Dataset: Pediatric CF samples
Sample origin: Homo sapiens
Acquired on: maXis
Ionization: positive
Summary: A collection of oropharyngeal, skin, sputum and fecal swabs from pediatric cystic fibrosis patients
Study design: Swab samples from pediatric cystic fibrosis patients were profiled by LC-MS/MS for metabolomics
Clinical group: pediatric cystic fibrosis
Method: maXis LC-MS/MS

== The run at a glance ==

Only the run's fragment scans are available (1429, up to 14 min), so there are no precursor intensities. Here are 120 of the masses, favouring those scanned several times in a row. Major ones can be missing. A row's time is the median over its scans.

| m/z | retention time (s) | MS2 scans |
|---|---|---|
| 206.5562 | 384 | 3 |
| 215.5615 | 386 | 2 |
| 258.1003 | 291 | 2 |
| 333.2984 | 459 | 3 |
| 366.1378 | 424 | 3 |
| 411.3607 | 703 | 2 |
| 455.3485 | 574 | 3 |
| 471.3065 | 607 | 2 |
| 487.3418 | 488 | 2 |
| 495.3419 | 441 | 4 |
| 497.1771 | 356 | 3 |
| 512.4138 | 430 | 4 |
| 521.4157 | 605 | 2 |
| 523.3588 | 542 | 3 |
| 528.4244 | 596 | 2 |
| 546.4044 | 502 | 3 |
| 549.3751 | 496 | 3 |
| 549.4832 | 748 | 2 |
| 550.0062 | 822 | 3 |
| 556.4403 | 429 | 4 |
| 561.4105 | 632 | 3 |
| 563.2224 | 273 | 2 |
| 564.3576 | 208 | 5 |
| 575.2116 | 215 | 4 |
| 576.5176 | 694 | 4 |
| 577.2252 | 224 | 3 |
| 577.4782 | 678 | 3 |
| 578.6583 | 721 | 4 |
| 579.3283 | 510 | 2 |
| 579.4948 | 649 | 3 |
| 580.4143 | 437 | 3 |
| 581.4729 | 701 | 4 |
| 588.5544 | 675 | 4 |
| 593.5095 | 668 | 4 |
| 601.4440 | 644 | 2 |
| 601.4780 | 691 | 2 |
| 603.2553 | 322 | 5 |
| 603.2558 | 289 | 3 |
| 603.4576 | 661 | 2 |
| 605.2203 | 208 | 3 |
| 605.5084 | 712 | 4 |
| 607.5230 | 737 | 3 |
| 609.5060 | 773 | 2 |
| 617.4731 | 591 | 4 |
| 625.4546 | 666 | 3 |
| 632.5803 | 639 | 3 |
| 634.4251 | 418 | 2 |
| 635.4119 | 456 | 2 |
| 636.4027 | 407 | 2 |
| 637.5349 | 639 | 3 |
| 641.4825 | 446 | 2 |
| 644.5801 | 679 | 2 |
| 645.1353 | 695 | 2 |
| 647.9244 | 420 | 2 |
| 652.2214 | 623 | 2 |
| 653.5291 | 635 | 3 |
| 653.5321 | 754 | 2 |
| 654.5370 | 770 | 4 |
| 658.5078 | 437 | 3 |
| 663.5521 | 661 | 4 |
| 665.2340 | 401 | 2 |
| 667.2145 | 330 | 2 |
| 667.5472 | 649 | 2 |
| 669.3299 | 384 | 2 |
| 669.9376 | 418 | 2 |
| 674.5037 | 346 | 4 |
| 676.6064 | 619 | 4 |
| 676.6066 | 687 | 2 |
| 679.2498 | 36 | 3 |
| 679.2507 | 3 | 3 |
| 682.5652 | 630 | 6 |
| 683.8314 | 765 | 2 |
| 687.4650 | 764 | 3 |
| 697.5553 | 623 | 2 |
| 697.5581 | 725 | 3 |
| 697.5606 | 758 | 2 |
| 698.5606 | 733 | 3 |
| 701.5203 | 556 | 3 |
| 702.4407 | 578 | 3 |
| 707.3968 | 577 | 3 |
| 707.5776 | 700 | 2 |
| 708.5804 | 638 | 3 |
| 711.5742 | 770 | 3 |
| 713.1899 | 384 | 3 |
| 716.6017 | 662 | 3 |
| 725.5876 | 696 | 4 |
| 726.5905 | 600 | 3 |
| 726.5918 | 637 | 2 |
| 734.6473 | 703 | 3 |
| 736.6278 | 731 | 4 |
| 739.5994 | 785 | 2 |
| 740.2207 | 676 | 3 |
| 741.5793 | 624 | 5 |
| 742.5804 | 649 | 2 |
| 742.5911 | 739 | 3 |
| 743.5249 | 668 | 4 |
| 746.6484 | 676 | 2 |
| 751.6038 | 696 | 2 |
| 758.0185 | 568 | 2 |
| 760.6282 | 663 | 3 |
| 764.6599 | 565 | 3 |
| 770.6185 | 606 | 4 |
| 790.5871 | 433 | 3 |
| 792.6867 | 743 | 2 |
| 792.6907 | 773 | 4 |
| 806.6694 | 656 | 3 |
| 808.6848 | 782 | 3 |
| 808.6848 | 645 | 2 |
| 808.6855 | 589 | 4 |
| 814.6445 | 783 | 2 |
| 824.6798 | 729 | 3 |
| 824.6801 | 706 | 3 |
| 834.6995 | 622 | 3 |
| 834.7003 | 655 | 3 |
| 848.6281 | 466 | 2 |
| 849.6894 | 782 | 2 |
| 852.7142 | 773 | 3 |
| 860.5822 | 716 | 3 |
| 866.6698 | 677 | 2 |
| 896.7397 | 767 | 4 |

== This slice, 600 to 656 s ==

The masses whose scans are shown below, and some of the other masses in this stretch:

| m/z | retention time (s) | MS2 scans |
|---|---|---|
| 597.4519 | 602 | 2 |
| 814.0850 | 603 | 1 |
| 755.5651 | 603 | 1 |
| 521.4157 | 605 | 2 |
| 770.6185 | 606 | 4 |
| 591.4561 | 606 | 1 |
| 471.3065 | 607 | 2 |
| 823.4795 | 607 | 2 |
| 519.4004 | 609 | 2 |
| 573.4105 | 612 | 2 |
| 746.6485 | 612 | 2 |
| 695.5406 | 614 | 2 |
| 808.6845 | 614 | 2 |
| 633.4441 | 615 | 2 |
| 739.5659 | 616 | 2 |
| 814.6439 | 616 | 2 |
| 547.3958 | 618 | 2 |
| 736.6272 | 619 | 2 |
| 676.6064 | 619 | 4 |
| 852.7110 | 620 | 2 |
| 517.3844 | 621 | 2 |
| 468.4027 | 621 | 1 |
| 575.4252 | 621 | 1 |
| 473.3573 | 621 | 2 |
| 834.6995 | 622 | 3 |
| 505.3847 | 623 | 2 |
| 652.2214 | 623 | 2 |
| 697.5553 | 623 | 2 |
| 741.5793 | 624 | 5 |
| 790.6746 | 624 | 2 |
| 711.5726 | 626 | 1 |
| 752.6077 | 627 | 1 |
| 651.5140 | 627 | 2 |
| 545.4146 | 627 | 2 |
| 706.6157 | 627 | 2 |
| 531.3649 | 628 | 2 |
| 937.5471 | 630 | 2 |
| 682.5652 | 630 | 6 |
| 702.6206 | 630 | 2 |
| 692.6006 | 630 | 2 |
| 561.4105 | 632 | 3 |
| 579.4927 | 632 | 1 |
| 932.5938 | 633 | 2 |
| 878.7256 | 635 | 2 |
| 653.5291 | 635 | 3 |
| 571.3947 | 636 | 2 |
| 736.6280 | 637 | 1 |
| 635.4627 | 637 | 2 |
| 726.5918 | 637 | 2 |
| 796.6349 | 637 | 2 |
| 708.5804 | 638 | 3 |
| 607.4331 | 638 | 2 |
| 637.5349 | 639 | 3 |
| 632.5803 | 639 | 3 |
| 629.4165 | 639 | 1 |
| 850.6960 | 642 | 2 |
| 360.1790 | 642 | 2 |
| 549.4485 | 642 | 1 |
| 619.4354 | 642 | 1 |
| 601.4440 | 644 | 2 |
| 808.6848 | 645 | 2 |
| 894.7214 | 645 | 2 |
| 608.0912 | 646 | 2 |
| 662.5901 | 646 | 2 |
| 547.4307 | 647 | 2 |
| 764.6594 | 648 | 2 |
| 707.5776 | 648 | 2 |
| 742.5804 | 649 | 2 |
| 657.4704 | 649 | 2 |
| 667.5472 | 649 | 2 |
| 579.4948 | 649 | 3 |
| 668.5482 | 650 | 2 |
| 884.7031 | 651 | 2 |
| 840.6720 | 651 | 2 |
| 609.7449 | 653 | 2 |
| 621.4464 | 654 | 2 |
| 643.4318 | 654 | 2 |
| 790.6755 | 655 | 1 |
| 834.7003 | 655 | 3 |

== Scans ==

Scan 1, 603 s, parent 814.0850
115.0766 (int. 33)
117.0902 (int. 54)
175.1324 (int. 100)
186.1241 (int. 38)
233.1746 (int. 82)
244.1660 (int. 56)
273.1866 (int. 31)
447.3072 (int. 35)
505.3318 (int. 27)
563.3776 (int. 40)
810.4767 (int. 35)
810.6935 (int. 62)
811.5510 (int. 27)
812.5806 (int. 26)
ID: No annotation.

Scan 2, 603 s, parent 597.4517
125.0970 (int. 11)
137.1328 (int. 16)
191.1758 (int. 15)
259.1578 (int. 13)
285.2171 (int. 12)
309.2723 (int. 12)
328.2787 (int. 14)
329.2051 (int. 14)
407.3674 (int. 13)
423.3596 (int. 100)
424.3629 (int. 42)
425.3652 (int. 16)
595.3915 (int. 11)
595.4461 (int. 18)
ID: Tentative composition C38H61O5+. This scan alone may not settle the call.

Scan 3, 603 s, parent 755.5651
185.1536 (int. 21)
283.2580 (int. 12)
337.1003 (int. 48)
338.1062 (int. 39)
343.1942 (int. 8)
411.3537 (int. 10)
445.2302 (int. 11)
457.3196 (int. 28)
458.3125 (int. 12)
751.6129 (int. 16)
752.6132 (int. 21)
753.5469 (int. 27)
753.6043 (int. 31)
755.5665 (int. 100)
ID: No annotation.

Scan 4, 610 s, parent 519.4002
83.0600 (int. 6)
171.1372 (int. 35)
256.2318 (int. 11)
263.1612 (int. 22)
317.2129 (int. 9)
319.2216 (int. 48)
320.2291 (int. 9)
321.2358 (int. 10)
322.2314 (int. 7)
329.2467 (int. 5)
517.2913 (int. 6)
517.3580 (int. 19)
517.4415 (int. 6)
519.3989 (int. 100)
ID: Small ions: 83.0600 C4H7N2+.

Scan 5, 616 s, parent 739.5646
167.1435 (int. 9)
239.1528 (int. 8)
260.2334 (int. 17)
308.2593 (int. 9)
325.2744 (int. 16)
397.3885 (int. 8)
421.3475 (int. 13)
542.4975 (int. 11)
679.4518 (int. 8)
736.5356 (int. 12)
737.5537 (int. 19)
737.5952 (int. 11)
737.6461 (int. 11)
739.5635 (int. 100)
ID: No confident match or formula.

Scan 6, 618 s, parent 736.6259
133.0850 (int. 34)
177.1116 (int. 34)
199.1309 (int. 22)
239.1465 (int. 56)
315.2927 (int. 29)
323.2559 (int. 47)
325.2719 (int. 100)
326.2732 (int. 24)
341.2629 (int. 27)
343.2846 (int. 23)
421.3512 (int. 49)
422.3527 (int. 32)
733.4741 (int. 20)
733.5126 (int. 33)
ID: Tentative composition C40H87N3O6P+. This scan alone may not settle the call.

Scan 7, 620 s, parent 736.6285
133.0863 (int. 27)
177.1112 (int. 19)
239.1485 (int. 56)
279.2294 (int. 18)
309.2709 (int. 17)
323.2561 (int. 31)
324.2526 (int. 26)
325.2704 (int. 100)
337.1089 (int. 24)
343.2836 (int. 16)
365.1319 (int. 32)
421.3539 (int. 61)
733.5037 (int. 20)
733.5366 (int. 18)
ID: Tentatively the lipid SM 35:0;O2 (C40H83N2O6P, [M+NH4]+). This scan alone may not settle the call. (p = 0.67).
Peaks:
421.3539 = C22H50N2O3P+
324.2526 = C19H34NO3+
323.2561 = C20H35O3+
279.2294 = C16H29N3O+•

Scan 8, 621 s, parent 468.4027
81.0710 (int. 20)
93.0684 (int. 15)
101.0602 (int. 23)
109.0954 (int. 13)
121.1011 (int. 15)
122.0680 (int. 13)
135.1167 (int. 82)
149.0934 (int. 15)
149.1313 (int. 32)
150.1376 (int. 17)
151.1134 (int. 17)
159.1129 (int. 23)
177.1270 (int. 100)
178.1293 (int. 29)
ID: Tentative composition C28H54NO4+. (p = 0.81).
Peaks:
177.1270 = C12H17O+
149.1313 = C11H17+
135.1167 = C10H15+
121.1011 = C9H13+
101.0602 = C5H9O2+

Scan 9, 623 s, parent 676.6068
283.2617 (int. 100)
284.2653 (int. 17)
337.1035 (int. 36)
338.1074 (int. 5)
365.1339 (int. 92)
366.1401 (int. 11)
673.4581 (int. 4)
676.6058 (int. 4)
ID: Likely CCCCCCCCCCCCCCCC(=O)OCCOCCOCCOCCOCCOCCCCCCCCCCCCC or a close isomer (C39H78O7, [M+NH4]+).

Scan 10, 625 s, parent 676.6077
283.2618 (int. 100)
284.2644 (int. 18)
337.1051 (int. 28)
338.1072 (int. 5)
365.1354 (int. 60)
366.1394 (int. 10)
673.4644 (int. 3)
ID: Likely CCCCCCCCCCCCCCCC(=O)OCCOCCOCCOCCOCCOCCCCCCCCCCCCC or a close isomer (C39H78O7, [M+NH4]+).

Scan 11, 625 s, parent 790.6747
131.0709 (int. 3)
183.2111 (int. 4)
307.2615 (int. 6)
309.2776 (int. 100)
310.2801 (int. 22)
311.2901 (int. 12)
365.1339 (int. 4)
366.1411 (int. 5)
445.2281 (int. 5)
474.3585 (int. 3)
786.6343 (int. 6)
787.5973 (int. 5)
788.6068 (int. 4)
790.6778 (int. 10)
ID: Tentative composition C45H92NO9+. (p = 0.73).
Peaks:
790.6778 = C45H92NO9+ (precursor)
309.2776 = C20H37O2+
307.2615 = C20H35O2+
Chance of each structure for C45H88O9 [M+NH4]+:
CCCCCCCCC=CCCCCCCCC(=O)OCCOCCOCCOCCOCCOCCOCCOCCCCCCCCCCCCC (in silico): 0.13
not listed: 0.87

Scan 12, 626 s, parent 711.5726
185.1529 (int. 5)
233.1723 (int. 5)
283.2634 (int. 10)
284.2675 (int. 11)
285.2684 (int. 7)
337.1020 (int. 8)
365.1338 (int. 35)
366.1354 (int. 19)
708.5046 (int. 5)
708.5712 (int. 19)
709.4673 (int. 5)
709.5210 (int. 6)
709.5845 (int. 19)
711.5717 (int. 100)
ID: No confident match or formula.

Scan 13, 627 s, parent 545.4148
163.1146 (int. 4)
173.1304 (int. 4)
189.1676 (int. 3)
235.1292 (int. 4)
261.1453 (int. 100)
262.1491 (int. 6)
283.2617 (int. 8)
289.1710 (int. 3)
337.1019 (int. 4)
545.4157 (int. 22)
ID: Tentative composition C32H58NaO5+. This scan alone may not settle the call. (p = 0.78).
Peaks:
545.4157 = C32H58NaO5+ (precursor)
283.2617 = C18H35O2+
261.1453 = C14H22NaO3+

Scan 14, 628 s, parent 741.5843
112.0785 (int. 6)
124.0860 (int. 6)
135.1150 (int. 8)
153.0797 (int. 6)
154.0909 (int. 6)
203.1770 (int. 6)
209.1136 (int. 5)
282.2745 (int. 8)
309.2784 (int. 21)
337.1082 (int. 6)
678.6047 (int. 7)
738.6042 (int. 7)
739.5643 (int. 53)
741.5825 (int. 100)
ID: Tentative composition C40H83N2NaO6P+. Another ion of the same compound would help confirm this.

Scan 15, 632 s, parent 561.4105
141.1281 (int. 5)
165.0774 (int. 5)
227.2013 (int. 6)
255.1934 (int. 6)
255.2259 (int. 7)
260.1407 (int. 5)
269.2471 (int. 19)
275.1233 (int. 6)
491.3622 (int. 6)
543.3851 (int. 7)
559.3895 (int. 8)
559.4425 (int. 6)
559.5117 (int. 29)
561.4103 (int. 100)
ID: Tentative composition C34H57O6+. This scan alone may not settle the call.

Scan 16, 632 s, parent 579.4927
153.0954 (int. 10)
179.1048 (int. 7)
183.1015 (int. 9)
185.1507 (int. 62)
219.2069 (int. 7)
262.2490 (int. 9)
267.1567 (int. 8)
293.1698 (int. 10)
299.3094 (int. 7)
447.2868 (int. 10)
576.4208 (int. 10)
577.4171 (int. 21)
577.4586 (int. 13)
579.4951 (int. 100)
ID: Unknown.

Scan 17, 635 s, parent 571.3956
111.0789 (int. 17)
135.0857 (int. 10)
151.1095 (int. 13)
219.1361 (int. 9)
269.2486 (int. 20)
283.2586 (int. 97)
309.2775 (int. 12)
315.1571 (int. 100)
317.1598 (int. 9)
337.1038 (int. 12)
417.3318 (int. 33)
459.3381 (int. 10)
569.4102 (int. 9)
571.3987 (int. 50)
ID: Tentative composition C33H56NaO6+. (p = 0.70).
Peaks:
571.3987 = C33H56NaO6+ (precursor)
417.3318 = C25H46NaO3+
315.1571 = C17H24NaO4+
309.2775 = C20H37O2+
151.1095 = C8H16NaO+

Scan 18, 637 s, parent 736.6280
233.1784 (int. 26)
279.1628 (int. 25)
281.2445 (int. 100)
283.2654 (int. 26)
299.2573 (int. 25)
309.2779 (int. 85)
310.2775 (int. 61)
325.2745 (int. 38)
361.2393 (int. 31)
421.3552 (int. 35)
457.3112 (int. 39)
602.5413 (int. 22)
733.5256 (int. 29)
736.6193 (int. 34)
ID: Unknown.

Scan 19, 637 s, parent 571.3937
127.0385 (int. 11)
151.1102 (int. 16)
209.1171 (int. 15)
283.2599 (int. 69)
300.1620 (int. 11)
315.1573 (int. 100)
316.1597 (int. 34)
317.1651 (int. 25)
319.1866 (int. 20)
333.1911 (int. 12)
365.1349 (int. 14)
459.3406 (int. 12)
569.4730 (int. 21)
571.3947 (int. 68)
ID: Tentative composition C33H56NaO6+. This scan alone may not settle the call.

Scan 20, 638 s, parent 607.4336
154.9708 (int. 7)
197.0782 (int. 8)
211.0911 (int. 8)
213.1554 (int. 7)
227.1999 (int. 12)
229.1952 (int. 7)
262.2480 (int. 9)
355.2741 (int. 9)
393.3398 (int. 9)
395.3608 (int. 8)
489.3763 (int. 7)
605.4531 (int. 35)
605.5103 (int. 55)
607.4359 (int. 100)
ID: Unassigned.

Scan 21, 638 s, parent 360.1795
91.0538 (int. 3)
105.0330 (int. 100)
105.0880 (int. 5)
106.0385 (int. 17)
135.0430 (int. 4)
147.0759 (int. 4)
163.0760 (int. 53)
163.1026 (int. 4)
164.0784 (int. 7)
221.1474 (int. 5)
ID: Tentative composition C20H26NO5+. Another ion of the same compound would help confirm this. (p = 0.88).
Peaks:
105.0330 = C7H5O+

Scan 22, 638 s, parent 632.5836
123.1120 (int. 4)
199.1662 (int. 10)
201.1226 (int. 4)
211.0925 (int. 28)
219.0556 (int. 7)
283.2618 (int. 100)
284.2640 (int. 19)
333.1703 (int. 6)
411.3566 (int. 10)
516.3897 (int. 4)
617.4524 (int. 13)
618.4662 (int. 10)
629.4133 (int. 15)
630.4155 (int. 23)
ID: Tentative composition C37H78NO6+. This scan alone may not settle the call. Some main peaks are unassigned, so the spectrum may be mixed.

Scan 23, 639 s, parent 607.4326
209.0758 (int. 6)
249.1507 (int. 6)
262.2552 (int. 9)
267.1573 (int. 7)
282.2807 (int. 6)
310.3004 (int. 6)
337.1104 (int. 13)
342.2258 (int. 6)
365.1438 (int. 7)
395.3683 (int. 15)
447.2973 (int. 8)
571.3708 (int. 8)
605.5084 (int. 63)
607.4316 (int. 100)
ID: Tentative composition C37H60NaO5+. Another ion of the same compound would help confirm this.

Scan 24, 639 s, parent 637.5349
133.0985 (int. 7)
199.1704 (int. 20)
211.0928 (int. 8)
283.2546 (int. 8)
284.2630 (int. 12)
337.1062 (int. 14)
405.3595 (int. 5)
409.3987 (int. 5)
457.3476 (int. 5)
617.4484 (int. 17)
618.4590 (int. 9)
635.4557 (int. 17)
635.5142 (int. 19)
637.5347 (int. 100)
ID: Tentative composition C39H73O6+. This scan alone may not settle the call.

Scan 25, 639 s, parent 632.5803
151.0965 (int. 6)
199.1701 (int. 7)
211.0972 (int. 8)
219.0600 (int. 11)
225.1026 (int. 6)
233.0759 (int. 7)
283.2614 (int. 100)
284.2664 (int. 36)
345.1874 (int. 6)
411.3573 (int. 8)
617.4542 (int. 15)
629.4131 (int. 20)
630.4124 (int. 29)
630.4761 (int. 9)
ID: Tentative composition C37H78NO6+. This scan alone may not settle the call.

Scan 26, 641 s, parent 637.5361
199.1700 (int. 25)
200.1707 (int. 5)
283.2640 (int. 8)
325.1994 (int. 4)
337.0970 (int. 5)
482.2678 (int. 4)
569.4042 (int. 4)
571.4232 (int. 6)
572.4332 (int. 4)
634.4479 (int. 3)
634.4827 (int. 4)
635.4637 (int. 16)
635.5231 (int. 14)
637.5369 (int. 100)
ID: Tentative composition C39H73O6+. This scan alone may not settle the call.

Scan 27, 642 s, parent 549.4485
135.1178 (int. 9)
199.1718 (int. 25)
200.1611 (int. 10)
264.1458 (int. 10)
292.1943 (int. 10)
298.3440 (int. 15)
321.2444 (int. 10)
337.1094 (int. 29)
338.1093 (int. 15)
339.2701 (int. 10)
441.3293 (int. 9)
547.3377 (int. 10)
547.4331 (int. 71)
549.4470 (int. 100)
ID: Unassigned.

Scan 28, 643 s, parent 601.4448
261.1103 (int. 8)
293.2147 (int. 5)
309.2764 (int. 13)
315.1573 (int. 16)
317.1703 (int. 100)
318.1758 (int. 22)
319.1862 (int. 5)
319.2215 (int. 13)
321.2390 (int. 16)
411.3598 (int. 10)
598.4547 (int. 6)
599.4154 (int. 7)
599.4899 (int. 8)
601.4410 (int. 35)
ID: Tentative composition C37H61O6+. This scan alone may not settle the call. Some main peaks are unassigned, so the spectrum may be mixed.

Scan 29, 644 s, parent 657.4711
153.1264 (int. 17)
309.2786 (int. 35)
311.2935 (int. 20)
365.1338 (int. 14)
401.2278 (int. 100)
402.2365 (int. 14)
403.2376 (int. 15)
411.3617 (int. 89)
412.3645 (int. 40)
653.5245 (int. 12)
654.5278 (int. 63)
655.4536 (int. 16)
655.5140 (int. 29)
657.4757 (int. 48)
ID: Tentative composition C40H65O7+. This scan alone may not settle the call. Some main peaks are unassigned, so the spectrum may be mixed.

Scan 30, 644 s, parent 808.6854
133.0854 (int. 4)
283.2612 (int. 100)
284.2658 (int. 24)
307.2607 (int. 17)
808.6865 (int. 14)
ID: Likely CCCCCCCCCCCCCCCC(=O)OCCOCCOCCOCCOCCOCCOCCOCCOCCCCCCCCCCCCC or a close isomer (C45H90O10, [M+NH4]+). (p = 0.73).
Peaks:
808.6865 = C45H94NO10+ (precursor)
307.2607 = C20H35O2+
283.2612 = C18H35O2+

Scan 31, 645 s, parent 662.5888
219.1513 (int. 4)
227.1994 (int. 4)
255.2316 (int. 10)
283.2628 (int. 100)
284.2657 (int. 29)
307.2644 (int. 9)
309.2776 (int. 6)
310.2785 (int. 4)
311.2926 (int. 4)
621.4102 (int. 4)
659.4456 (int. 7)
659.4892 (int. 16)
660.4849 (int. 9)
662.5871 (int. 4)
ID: Ranked ion formulas (unconfirmed): C38H80NO7+, score 0.12.

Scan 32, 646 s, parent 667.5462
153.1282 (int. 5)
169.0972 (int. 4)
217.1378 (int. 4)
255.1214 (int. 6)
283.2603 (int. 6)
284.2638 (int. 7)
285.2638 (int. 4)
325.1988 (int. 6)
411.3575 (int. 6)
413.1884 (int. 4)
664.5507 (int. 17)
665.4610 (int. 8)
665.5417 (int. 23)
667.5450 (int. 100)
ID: No confident match or formula.

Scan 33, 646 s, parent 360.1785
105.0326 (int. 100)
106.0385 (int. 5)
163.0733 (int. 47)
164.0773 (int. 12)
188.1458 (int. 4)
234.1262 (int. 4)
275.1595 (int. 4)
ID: Tentative composition C20H26NO5+. Another ion of the same compound would help confirm this. (p = 0.71).
Peaks:
105.0326 = C7H5O+

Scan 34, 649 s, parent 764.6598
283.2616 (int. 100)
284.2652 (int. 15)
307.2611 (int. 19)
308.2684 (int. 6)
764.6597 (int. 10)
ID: Tentative composition C43H90NO9+. (p = 0.66).
Peaks:
764.6597 = C43H90NO9+ (precursor)
307.2611 = C20H35O2+
283.2616 = C18H35O2+
Chance of each structure for C43H86O9 [M+NH4]+:
CCCCCCCCCCCCCCCC(=O)OCCOCCOCCOCCOCCOCCOCCOCCCCCCCCCCCCC: 0.48
not listed: 0.52

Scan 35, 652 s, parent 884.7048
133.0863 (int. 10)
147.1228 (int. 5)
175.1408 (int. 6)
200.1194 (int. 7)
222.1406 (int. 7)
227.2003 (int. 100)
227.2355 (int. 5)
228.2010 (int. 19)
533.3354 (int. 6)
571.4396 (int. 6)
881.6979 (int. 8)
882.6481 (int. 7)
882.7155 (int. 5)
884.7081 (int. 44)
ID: Small ions: 147.1228 C5H15N4O+, 133.0863 C6H13O3+.

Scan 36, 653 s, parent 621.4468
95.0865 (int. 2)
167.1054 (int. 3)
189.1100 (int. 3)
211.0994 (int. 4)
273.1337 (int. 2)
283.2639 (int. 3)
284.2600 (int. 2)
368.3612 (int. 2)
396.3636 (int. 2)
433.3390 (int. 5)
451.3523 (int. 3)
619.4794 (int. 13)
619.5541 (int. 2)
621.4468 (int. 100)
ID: Tentative composition C38H62NaO5+. Another ion of the same compound would help confirm this.

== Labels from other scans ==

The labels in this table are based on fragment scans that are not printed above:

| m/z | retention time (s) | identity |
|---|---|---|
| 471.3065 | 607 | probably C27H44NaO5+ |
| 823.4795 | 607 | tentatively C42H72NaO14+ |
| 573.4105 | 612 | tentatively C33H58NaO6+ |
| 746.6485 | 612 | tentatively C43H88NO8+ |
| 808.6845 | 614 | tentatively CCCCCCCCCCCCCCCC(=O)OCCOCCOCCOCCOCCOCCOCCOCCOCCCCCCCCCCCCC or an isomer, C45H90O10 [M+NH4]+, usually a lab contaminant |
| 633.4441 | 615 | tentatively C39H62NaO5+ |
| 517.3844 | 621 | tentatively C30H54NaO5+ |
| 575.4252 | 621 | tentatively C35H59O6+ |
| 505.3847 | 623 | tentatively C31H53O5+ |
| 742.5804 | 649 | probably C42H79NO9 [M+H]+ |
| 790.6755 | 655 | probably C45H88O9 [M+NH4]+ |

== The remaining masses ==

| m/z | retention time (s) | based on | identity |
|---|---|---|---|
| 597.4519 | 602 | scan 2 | tentatively C38H61O5+ |
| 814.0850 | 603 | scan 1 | no label |
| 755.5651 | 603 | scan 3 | no label |
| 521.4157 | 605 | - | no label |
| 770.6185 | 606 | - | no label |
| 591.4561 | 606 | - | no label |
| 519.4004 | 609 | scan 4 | no label |
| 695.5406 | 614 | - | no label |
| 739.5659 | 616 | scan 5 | no label |
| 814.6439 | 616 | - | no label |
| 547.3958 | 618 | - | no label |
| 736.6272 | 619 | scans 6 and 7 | tentatively SM 35:0;O2, C40H83N2O6P [M+NH4]+ |
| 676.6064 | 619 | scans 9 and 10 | likely CCCCCCCCCCCCCCCC(=O)OCCOCCOCCOCCOCCOCCCCCCCCCCCCC or an isomer, C39H78O7 [M+NH4]+, usually a lab contaminant |
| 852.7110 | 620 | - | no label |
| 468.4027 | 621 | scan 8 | tentatively C28H54NO4+ |
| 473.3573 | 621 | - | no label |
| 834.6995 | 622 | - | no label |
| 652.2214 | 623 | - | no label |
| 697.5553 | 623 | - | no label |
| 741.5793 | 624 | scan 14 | tentatively C40H83N2NaO6P+ |
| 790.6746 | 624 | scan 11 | tentatively C45H92NO9+ |
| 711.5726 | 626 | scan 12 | no label |
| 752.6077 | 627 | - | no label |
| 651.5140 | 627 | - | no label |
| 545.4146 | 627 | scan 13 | tentatively C32H58NaO5+ |
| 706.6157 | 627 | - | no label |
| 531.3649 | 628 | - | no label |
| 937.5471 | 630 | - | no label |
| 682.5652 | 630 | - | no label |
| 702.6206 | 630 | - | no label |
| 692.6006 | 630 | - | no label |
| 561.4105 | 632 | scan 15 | tentatively C34H57O6+ |
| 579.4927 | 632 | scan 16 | no label |
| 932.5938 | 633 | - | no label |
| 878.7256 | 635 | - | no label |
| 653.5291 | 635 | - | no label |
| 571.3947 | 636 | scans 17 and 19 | tentatively C33H56NaO6+ |
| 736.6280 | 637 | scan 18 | no label |
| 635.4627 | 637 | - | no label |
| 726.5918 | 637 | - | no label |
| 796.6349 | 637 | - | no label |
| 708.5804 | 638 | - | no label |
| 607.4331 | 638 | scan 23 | tentatively C37H60NaO5+ |
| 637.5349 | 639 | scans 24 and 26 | tentatively C39H73O6+ |
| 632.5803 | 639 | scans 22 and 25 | tentatively C37H78NO6+ (the spectrum may be mixed) |
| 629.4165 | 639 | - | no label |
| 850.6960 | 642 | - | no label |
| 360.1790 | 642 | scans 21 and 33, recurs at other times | tentatively C20H26NO5+ (perhaps background, or a peak's tail) |
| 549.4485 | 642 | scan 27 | no label |
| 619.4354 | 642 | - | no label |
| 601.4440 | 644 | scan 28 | tentatively C37H61O6+ (the spectrum may be mixed) |
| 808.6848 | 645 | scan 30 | likely CCCCCCCCCCCCCCCC(=O)OCCOCCOCCOCCOCCOCCOCCOCCOCCCCCCCCCCCCC or an isomer, C45H90O10 [M+NH4]+, usually a lab contaminant |
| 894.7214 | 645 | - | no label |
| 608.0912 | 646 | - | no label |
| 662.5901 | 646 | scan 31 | no label |
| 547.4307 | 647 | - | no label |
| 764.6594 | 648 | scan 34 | tentatively C43H90NO9+ |
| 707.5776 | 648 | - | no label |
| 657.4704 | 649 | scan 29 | tentatively C40H65O7+ (the spectrum may be mixed) |
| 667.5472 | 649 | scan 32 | no label |
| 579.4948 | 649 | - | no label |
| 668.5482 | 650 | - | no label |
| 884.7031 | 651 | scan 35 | no label |
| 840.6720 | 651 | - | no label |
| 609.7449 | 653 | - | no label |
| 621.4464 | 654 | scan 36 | tentatively C38H62NaO5+ |
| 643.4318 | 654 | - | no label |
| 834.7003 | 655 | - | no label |